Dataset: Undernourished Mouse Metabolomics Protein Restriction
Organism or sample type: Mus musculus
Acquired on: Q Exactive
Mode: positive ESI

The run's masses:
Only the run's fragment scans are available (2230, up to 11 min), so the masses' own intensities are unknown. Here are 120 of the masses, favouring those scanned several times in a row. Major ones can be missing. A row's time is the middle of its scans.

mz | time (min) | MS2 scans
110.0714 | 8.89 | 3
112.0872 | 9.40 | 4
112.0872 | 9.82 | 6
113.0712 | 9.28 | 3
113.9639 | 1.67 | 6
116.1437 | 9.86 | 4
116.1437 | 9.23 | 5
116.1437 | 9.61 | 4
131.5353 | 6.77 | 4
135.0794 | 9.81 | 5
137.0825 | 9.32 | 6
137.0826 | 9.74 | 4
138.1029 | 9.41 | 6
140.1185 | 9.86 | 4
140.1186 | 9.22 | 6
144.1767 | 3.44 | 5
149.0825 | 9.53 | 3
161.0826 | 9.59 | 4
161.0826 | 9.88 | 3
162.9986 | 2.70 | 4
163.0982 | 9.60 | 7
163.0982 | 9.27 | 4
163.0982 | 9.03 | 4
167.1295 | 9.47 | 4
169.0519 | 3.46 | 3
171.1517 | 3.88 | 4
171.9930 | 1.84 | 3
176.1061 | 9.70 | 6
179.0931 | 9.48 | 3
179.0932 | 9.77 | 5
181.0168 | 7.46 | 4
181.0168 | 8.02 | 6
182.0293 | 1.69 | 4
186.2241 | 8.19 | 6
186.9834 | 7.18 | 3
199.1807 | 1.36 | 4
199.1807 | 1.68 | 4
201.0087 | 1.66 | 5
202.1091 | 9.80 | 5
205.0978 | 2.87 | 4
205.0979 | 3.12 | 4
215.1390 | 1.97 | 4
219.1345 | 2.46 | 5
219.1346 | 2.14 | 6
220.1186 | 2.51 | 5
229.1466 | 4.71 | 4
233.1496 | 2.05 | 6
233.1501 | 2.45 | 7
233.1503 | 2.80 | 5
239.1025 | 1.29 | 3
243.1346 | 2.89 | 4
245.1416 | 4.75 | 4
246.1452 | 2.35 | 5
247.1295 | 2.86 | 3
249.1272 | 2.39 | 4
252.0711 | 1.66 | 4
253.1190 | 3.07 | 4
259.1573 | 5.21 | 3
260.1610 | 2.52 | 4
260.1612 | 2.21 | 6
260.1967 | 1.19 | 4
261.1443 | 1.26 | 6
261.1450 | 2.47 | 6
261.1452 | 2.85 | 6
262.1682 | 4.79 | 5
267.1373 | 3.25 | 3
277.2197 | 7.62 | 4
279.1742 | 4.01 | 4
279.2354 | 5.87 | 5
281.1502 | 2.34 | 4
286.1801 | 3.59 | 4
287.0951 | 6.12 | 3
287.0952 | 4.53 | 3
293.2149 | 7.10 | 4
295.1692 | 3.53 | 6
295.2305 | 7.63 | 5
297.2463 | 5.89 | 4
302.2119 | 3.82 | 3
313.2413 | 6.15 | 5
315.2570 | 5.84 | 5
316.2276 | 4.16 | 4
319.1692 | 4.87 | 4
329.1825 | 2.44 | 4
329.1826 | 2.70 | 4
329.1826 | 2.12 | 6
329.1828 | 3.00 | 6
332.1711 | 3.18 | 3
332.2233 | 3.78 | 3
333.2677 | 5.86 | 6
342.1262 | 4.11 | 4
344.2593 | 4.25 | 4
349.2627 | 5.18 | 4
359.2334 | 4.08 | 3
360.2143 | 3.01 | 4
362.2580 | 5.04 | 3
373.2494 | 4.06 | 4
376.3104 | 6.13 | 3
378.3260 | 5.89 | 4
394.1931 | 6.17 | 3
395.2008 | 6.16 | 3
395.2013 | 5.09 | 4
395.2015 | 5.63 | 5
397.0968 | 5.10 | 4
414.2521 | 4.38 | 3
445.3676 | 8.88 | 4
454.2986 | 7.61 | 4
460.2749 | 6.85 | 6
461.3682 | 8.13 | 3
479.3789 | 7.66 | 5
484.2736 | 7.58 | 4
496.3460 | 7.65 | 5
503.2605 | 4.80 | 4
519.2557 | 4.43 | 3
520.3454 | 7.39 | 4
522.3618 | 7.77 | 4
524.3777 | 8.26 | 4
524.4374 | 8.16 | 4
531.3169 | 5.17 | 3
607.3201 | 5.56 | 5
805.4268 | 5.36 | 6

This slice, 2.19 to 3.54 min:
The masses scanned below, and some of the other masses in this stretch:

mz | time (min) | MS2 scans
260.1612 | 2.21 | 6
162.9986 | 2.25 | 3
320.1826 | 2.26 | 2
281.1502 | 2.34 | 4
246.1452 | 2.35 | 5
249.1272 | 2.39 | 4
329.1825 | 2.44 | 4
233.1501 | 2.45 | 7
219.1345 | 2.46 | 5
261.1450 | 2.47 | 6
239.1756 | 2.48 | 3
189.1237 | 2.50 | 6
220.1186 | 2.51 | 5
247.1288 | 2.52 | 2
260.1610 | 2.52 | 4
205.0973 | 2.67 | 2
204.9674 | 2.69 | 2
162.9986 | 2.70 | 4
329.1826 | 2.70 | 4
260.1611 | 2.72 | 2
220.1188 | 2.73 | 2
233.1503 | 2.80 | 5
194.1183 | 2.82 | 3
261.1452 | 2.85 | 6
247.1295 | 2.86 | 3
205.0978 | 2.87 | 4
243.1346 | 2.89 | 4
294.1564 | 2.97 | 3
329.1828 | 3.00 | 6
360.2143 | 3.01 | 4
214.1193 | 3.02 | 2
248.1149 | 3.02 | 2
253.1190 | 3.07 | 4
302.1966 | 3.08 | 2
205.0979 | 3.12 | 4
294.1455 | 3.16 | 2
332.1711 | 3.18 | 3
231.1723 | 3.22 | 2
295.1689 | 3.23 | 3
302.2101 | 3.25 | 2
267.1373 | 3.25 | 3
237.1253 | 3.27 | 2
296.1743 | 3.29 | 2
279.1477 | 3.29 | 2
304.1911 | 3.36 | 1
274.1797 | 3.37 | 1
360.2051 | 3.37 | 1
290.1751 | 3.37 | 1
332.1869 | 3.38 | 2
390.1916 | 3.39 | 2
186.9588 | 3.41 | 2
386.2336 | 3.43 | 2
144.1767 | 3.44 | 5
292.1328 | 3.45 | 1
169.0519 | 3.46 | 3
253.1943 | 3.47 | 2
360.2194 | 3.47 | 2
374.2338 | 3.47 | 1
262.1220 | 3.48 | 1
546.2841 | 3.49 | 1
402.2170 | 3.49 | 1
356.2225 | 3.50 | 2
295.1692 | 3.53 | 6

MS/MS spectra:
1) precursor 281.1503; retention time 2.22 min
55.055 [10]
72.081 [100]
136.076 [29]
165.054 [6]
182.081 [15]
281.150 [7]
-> Level 2: Val-Tyr | C14H20N2O4 | [M+H]+ | CC(C)C(N)C(=O)NC(Cc1ccc(O)cc1)C(=O)O.
Peak assignments:
281.150: precursor
182.081: C9H12NO3+ from *NC(Cc1ccc(O)cc1)C(=O)O
165.054: C9H9O3+ from *C(Cc1ccc(O)cc1)C(=O)O
136.076: C8H10NO+ tyrosine immonium
72.081: C4H10N+ valine immonium
55.055: C4H7+

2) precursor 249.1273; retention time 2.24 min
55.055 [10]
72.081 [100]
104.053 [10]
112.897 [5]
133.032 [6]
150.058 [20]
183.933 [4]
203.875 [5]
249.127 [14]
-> [M+H]+ of C10H20N2O3S; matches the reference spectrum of CSCCC(NC(=O)C(N)C(C)C)C(=O)O.
Peak assignments:
249.127: precursor
150.058: C5H12NO2S+ from *NC(CCSC)C(=O)O
133.032: C5H9O2S+ from *C(CCSC)C(=O)O
104.053: C4H10NS+
72.081: C4H10N+ valine immonium
55.055: C4H7+

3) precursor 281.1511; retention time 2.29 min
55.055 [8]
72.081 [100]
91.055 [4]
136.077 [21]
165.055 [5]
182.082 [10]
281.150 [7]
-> [M+H]+, C14H20N2O4, CC(C)C(N)C(=O)NC(Cc1ccc(O)cc1)C(=O)O, Val-Tyr [level 2].
Peak assignments:
281.150: precursor
182.082: C9H12NO3+ from *NC(Cc1ccc(O)cc1)C(=O)O
165.055: C9H9O3+ from *C(Cc1ccc(O)cc1)C(=O)O
136.077: C8H10NO+ tyrosine immonium
72.081: C4H10N+ valine immonium
55.055: C4H7+

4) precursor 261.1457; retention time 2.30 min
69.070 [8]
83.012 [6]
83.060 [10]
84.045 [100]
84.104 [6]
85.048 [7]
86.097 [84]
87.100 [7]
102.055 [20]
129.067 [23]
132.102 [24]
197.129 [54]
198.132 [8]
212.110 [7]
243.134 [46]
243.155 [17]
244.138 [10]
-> Likely formula C11H20N2O5 ([M+H]+, ion C11H21N2O5+).
Peak assignments:
243.134: C11H19N2O4+ (loss of H2O)
197.129: C10H17N2O2+ (loss of CH2O2 + H2O)
132.102: C6H14NO2+
129.067: C5H9N2O2+
102.055: C4H8NO2+
86.097: C5H12N+
84.045: C4H6NO+
83.060: C4H7N2+
83.012: C4H3O2+
69.070: C5H9+
Chance of each structure for C11H20N2O5 [M+H]+:
glutamylisoleucine, CCC(C)C(NC(=O)C(N)CCC(=O)O)C(=O)O, p=0.43
Glu-Leu, CC(C)CC(NC(=O)C(N)CCC(=O)O)C(=O)O, p=0.03
gamma-Glu-Ile, CCC(C)C(NC(=O)CCC(N)C(=O)O)C(=O)O, p=0.03
none of these, p=0.51

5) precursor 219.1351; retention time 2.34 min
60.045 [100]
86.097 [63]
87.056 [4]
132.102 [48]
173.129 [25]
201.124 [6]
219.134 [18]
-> Neutral formula C9H18N2O4 ([M+H]+); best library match Serylleucine, SMILES CC(C)CC(NC(=O)C(N)CO)C(=O)O. A positional isomer or stereoisomer could give the same spectrum.
Peak assignments:
219.134: precursor
201.124: C9H17N2O3+ (loss of H2O)
173.129: C8H17N2O2+ (loss of CH2O2)
132.102: C6H14NO2+ (loss of C3H5NO2)
87.056: C3H7N2O+
86.097: C5H12N+
60.045: C2H6NO+

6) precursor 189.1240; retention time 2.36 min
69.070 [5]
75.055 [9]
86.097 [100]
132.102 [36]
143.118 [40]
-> Likely formula C8H16N2O3 ([M+H]+, ion C8H17N2O3+).
Peak assignments:
143.118: C7H15N2O+ (loss of CH2O2)
132.102: C6H14NO2+ (loss of C2H3NO)
86.097: C5H12N+
75.055: C2H7N2O+
69.070: C5H9+
Chance of each structure for C8H16N2O3 [M+H]+:
Gly-Ile, CCC(C)C(NC(=O)CN)C(=O)O, p=0.16
Gly-Leu, CC(C)CC(NC(=O)CN)C(=O)O, p=0.12
none of these, p=0.72

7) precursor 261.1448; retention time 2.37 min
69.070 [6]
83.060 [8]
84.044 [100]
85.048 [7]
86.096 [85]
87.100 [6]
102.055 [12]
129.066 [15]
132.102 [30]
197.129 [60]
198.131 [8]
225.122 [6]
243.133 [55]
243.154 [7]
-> Likely formula C11H20N2O5 ([M+H]+, ion C11H21N2O5+). Class: Carboxylic acids and derivatives.
Peak assignments:
243.133: C11H19N2O4+ (loss of H2O)
225.122: C11H17N2O3+ (loss of 2 H2O)
197.129: C10H17N2O2+ (loss of CH2O2 + H2O)
132.102: C6H14NO2+
129.066: C5H9N2O2+
102.055: C4H8NO2+
86.096: C5H12N+
84.044: C4H6NO+
83.060: C4H7N2+
69.070: C5H9+
Chance of each structure for C11H20N2O5 [M+H]+:
glutamylisoleucine, CCC(C)C(NC(=O)C(N)CCC(=O)O)C(=O)O, p=0.43
Glu-Leu, CC(C)CC(NC(=O)C(N)CCC(=O)O)C(=O)O, p=0.03
gamma-Glu-Ile, CCC(C)C(NC(=O)CCC(N)C(=O)O)C(=O)O, p=0.03
none of these, p=0.51

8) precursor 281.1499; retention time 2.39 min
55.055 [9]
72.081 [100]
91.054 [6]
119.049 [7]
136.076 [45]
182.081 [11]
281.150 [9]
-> Val-Tyr, C14H20N2O4, [M+H]+, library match (level 2). SMILES CC(C)C(N)C(=O)NC(Cc1ccc(O)cc1)C(=O)O.
Peak assignments:
281.150: precursor
182.081: C9H12NO3+ from *NC(Cc1ccc(O)cc1)C(=O)O
136.076: C8H10NO+ tyrosine immonium
119.049: C8H7O+
72.081: C4H10N+ valine immonium
55.055: C4H7+

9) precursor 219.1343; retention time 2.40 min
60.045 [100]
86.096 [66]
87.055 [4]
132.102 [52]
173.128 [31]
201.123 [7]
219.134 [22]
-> [M+H]+, C9H18N2O4, CC(C)CC(NC(=O)C(N)CO)C(=O)O, Serylleucine [level 2] Stereochemistry is not determined.
Peak assignments:
219.134: precursor
201.123: C9H17N2O3+ (loss of H2O)
173.128: C8H17N2O2+ (loss of CH2O2)
132.102: C6H14NO2+ (loss of C3H5NO2)
87.055: C3H7N2O+
86.096: C5H12N+
60.045: C2H6NO+

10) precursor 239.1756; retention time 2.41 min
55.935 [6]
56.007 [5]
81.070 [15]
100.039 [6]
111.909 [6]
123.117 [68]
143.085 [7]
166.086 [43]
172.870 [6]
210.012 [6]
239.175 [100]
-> Likely formula C13H22N2O2 ([M+H]+, ion C13H23N2O2+).
Peak assignments:
239.175: precursor
166.086: C9H12NO2+ (loss of C4H11N)
143.085: C11H11+
123.117: C9H15+
100.039: C4H6NO2+
81.070: C6H9+
Chance of each structure for C13H22N2O2 [M+H]+:
1-(2,2,6,6-tetramethylpiperidin-4-yl)pyrrolidine-2,5-dione, CC1(C)CC(N2C(=O)CCC2=O)CC(C)(C)N1, p=0.49
1-(2,2,6,6-tetramethylpiperidin-4-yl)pyrrolidine-2,4-dione, CC1(C)CC(N2CC(=O)CC2=O)CC(C)(C)N1, p=0.12
3-(2,2,6,6-tetramethylpiperidin-4-yl)pyrrolidine-2,5-dione, CC1(C)CC(C2CC(=O)NC2=O)CC(C)(C)N1, p=0.04
none of these, p=0.35

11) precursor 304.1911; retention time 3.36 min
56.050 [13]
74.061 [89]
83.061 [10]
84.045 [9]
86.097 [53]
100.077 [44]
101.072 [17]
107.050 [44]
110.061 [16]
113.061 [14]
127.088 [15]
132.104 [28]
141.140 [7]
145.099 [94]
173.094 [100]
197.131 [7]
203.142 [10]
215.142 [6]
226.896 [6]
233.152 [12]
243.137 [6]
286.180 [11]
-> Best ion formula, uncertain: C18H26NO3+.
Peak assignments:
286.180: C18H24NO2+ (loss of H2O)
243.137: C16H19O2+ (loss of C2H7NO)
233.152: C15H21O2+ (loss of C3H5NO)
215.142: C15H19O+ (loss of C3H7NO2)
203.142: C14H19O+
197.131: C15H17+
113.061: C6H9O2+
110.061: C6H8NO+
107.050: C7H7O+
100.077: C5H10NO+
86.097: C5H12N+
84.045: C4H6NO+
74.061: C3H8NO+
56.050: C3H6N+

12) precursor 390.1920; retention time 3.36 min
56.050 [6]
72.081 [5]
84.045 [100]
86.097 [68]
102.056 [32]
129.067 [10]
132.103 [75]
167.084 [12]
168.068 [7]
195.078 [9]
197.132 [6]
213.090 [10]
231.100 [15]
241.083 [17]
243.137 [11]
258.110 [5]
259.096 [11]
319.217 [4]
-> Tentatively Glu-Glu-Leu, CC(C)CC(NC(=O)C(CCC(=O)O)NC(=O)C(N)CCC(=O)O)C(=O)O or a related isomer (C16H27N3O8, [M+H]+). A better scan would help confirm this.
Peak assignments:
259.096: C15H15O4+
241.083: C10H13N2O5+
231.100: C14H15O3+
197.132: C15H17+
195.078: C9H11N2O3+
132.103: C6H14NO2+
129.067: C5H9N2O2+
102.056: C4H8NO2+
86.097: C5H12N+
84.045: C4H6NO+
72.081: C4H10N+
56.050: C3H6N+
Chance of each structure for C16H27N3O8 [M+H]+:
Glu-Glu-Leu, CC(C)CC(NC(=O)C(CCC(=O)O)NC(=O)C(N)CCC(=O)O)C(=O)O, p=0.25
Glu-Glu-Ile, CCC(C)C(NC(=O)C(CCC(=O)O)NC(=O)C(N)CCC(=O)O)C(=O)O, p=0.04
none of these, p=0.71

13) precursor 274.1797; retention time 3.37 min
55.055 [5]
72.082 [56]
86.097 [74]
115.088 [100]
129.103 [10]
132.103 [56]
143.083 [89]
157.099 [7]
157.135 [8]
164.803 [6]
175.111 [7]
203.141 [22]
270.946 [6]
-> Likely formula C12H23N3O4 ([M+H]+, ion C12H24N3O4+). A better scan would help confirm this.
Peak assignments:
143.083: C6H11N2O2+
132.103: C6H14NO2+
129.103: C6H13N2O+
115.088: C5H11N2O+
86.097: C5H12N+
72.082: C4H10N+
55.055: C4H7+

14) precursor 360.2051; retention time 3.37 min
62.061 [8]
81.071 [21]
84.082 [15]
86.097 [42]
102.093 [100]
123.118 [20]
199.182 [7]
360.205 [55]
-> Likely formula C17H29NO7 ([M+H]+, ion C17H30NO7+). A better scan would help confirm this.
Peak assignments:
360.205: precursor
123.118: C9H15+
102.093: C5H12NO+
86.097: C5H12N+
84.082: C5H10N+
81.071: C6H9+
62.061: C2H8NO+
Chance of each structure for C17H29NO7 [M+H]+:
CC1(C)CC(OC(=O)CC(CC(=O)O)C(=O)O)CC(C)(C)N1CCO (in silico), p=0.11
none of these, p=0.89

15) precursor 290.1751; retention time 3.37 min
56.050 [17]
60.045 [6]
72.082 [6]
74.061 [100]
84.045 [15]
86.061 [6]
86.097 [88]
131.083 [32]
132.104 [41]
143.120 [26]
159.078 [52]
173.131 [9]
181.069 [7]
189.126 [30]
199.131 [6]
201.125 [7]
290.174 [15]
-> Low-mass fragments fit 86.097 C5H12N+, 86.061 C4H8NO+, 84.045 C4H6NO+, 74.061 C3H8NO+, 72.082 C4H10N+, 60.045 C2H6NO+, 56.050 C3H6N+. Possible markers: 86.097 (leucine or isoleucine immonium), 84.045 (glutamate or glutamine fragment). No formula scored well. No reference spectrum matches.

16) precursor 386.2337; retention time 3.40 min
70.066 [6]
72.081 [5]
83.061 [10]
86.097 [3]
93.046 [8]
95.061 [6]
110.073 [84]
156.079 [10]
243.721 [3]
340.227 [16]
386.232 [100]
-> Best ion formula, uncertain: C18H32N3O6+. Class: Carboxylic acids and derivatives.
Peak assignments:
386.232: precursor
95.061: C5H7N2+
93.046: C5H5N2+
86.097: C5H12N+
83.061: C4H7N2+
72.081: C4H10N+
70.066: C4H8N+

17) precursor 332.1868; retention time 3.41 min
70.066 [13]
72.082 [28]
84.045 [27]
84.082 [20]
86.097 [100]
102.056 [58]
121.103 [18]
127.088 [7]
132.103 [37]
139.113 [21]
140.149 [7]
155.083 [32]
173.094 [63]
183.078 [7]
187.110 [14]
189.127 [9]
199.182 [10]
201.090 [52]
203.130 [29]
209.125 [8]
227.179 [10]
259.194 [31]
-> Low-mass fragments fit 139.113 C9H15O+, 132.103 C6H14NO2+, 127.088 C6H11N2O+, 102.056 C4H8NO2+, 86.097 C5H12N+, 84.082 C5H10N+, 84.045 C4H6NO+, 72.082 C4H10N+, 70.066 C4H8N+. Possible markers: 86.097 (leucine or isoleucine immonium), 84.082 (lysine or pipecolate immonium), 84.045 (glutamate or glutamine fragment). No formula scored well. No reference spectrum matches.

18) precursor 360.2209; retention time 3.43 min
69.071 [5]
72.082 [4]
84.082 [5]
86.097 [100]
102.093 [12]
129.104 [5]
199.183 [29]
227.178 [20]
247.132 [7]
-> Low-mass fragments fit 102.093 C5H12NO+, 86.097 C5H12N+, 69.071 C5H9+. Possible markers: 86.097 (leucine or isoleucine immonium). Candidate ion formulas, none certain: C21H30NO4+ 0.17. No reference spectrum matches.

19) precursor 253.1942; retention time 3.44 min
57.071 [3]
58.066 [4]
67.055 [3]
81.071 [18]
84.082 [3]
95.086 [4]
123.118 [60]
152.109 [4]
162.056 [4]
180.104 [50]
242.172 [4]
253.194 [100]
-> Likely formula C14H24N2O2 ([M+H]+, ion C14H25N2O2+). A better scan would help confirm this.
Peak assignments:
253.194: precursor
180.104: C10H14NO2+ (loss of C4H11N)
123.118: C9H15+
95.086: C7H11+
84.082: C5H10N+
81.071: C6H9+
67.055: C5H7+
58.066: C3H8N+
57.071: C4H9+
Chance of each structure for C14H24N2O2 [M+H]+:
CC1CC(=O)N(C2CC(C)(C)NC(C)(C)C2)C1=O, p=0.28
1-(2,2,6,6-tetramethylpiperidin-4-yl)piperidine-2,6-dione, CC1(C)CC(N2C(=O)CCCC2=O)CC(C)(C)N1, p=0.12
none of these, p=0.60

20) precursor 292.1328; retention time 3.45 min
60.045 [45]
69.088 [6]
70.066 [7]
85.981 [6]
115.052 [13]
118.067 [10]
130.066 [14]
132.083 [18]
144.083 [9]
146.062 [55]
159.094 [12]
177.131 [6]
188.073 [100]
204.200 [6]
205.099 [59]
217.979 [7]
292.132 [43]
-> Low-mass fragments fit 70.066 C4H8N+, 60.045 C2H6NO+. Candidate ion formulas, none certain: C11H22N3O4S+ 0.23. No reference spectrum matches.

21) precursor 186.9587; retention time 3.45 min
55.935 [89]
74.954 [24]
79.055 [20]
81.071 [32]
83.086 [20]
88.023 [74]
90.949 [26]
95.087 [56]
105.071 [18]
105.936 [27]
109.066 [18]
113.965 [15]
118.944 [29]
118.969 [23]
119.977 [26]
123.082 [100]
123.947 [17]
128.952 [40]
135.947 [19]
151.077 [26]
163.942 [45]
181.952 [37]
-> Likely inorganic or metal-containing ion.

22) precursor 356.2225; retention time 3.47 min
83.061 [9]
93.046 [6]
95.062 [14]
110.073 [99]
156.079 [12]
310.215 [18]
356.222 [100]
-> Likely formula C17H29N3O5 ([M+H]+, ion C17H30N3O5+). A better scan would help confirm this.
Peak assignments:
356.222: precursor
310.215: C16H28N3O3+ (loss of CH2O2)
95.062: C5H7N2+
93.046: C5H5N2+
83.061: C4H7N2+

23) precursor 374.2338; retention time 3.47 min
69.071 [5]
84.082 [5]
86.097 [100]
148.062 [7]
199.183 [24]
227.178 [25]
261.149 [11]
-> Candidate ion formulas, none certain: C22H32NO4+ 0.73. Under C22H32NO4+: peaks explained: 261.149 C16H21O3+, 227.178 C17H23+, 148.062 C5H10NO4+, 86.097 C5H12N+, 84.082 C5H10N+, 69.071 C5H9+. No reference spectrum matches.

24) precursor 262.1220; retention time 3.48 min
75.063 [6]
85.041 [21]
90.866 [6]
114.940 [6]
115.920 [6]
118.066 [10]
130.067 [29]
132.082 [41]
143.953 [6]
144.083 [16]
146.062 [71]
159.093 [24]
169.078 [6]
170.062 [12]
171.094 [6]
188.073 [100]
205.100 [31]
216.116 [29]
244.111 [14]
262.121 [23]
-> Best ion formula, uncertain: C10H20N3O3S+.
Peak assignments:
262.121: precursor
244.111: C10H18N3O2S+ (loss of H2O)
216.116: C9H18N3OS+ (loss of CH2O2)
205.100: C8H17N2O2S+ (loss of C2H3NO)
188.073: C8H14NO2S+ (loss of C2H6N2O)
171.094: C8H15N2S+ (loss of C2H5NO3)
170.062: C8H12NOS+ (loss of C2H8N2O2)
146.062: C6H12NOS+
144.083: C7H14NS+
132.082: C9H10N+
130.067: C9H8N+
118.066: C8H8N+
85.041: C3H5N2O+

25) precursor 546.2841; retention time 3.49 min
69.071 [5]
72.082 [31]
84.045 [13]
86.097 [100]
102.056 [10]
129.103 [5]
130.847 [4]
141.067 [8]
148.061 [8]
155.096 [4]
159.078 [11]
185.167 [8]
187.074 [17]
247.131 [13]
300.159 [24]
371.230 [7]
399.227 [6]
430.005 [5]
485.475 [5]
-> Likely formula C23H39N5O10 ([M+H]+, ion C23H40N5O10+). A better scan would help confirm this.
Peak assignments:
300.159: C18H22NO3+
185.167: C10H21N2O+
141.067: C6H9N2O2+
129.103: C6H13N2O+
102.056: C4H8NO2+
86.097: C5H12N+
84.045: C4H6NO+
72.082: C4H10N+
69.071: C5H9+
Chance of each structure for C23H39N5O10 [M+H]+:
CCC(C)C(NC(=O)C(CCC(=O)O)NC(=O)CN)C(=O)NC(C(=O)NC(CCC(=O)O)C(=O)O)C(C)C (in silico), p=0.10
none of these, p=0.90

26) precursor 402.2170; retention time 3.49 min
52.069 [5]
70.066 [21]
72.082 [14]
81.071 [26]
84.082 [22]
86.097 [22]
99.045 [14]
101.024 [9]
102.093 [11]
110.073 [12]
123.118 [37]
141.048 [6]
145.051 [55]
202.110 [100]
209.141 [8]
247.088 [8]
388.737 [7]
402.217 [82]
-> Low-mass fragments fit 123.118 C9H15+, 102.093 C5H12NO+, 86.097 C5H12N+, 84.082 C5H10N+, 81.071 C6H9+, 72.082 C4H10N+, 70.066 C4H8N+. Possible markers: 86.097 (leucine or isoleucine immonium), 84.082 (lysine or pipecolate immonium), 70.066 (proline immonium). No formula scored well. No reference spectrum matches.

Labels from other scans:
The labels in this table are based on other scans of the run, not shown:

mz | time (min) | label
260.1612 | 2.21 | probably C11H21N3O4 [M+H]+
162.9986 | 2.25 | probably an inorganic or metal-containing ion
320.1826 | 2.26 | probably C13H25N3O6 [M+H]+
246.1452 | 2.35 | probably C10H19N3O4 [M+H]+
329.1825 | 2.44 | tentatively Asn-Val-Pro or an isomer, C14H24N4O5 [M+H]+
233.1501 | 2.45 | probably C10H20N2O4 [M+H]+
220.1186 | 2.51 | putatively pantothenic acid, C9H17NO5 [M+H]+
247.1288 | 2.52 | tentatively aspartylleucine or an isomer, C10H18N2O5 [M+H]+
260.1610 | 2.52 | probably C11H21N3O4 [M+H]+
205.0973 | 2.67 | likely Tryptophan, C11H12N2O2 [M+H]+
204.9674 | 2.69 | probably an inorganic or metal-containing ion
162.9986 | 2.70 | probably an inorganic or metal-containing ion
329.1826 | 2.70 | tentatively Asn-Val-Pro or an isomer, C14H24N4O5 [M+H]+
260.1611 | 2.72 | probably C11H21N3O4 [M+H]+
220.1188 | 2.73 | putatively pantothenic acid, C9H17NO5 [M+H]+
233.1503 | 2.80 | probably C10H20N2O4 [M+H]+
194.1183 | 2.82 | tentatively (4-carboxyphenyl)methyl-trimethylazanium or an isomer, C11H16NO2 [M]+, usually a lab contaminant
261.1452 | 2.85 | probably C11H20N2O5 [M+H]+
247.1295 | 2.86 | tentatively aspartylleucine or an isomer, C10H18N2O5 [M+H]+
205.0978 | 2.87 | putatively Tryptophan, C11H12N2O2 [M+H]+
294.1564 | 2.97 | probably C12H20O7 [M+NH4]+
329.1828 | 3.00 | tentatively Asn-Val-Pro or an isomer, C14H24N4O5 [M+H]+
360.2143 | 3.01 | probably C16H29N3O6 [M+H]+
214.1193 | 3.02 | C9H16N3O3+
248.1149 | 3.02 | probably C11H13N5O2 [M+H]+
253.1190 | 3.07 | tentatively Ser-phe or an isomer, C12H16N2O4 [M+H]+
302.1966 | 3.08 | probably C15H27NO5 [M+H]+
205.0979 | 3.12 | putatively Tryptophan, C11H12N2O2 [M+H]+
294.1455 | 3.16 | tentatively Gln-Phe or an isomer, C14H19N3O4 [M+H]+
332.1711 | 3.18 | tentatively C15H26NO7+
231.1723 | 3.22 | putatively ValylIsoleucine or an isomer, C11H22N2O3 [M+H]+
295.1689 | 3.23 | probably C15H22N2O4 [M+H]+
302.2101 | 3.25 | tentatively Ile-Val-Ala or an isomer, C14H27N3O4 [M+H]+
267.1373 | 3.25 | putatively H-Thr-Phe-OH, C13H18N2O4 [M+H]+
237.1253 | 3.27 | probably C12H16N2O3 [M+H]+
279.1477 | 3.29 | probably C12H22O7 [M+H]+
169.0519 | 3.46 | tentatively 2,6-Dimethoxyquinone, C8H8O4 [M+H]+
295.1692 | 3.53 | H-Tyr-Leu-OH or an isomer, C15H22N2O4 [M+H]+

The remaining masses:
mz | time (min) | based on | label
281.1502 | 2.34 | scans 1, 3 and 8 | putatively Val-Tyr, C14H20N2O4 [M+H]+
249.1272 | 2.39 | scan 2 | putatively CSCCC(NC(=O)C(N)C(C)C)C(=O)O, C10H20N2O3S [M+H]+
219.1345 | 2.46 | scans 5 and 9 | putatively Serylleucine or an isomer, C9H18N2O4 [M+H]+
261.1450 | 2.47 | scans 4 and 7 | probably C11H20N2O5 [M+H]+
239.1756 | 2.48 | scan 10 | probably C13H22N2O2 [M+H]+
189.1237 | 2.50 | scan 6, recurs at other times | probably C8H16N2O3 [M+H]+ (perhaps background, or a peak's tail)
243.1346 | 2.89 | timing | probably [M+H-H2O]+ of the molecule that gives 261.1452 (C11H20N2O5)
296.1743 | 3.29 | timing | probably [M+NH4]+ of the molecule that gives 279.1477 (C12H22O7)
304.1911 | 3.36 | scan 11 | tentatively C18H26NO3+
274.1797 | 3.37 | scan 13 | probably C12H23N3O4 [M+H]+
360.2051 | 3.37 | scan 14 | probably C17H29NO7 [M+H]+
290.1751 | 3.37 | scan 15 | unknown
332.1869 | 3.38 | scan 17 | unknown
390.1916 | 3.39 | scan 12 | tentatively Glu-Glu-Leu or an isomer, C16H27N3O8 [M+H]+
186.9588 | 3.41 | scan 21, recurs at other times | probably an inorganic or metal-containing ion (perhaps background, or a peak's tail)
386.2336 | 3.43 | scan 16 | tentatively C18H32N3O6+
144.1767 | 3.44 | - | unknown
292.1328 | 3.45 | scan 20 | unknown
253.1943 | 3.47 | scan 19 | probably C14H24N2O2 [M+H]+
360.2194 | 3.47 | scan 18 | unknown
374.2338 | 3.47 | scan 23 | unknown
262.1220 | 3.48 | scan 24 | tentatively C10H20N3O3S+
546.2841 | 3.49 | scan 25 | probably C23H39N5O10 [M+H]+
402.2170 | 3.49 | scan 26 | unknown
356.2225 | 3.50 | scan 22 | probably C17H29N3O5 [M+H]+

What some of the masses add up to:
- At 2.85 min, 2 masses probably come from one molecule, C11H20N2O5: 261.1452 [M+H]+ and 243.1346 [M+H-H2O]+.
- At 3.29 min, 2 masses probably come from one molecule, C12H22O7: 279.1477 [M+H]+ and 296.1743 [M+NH4]+.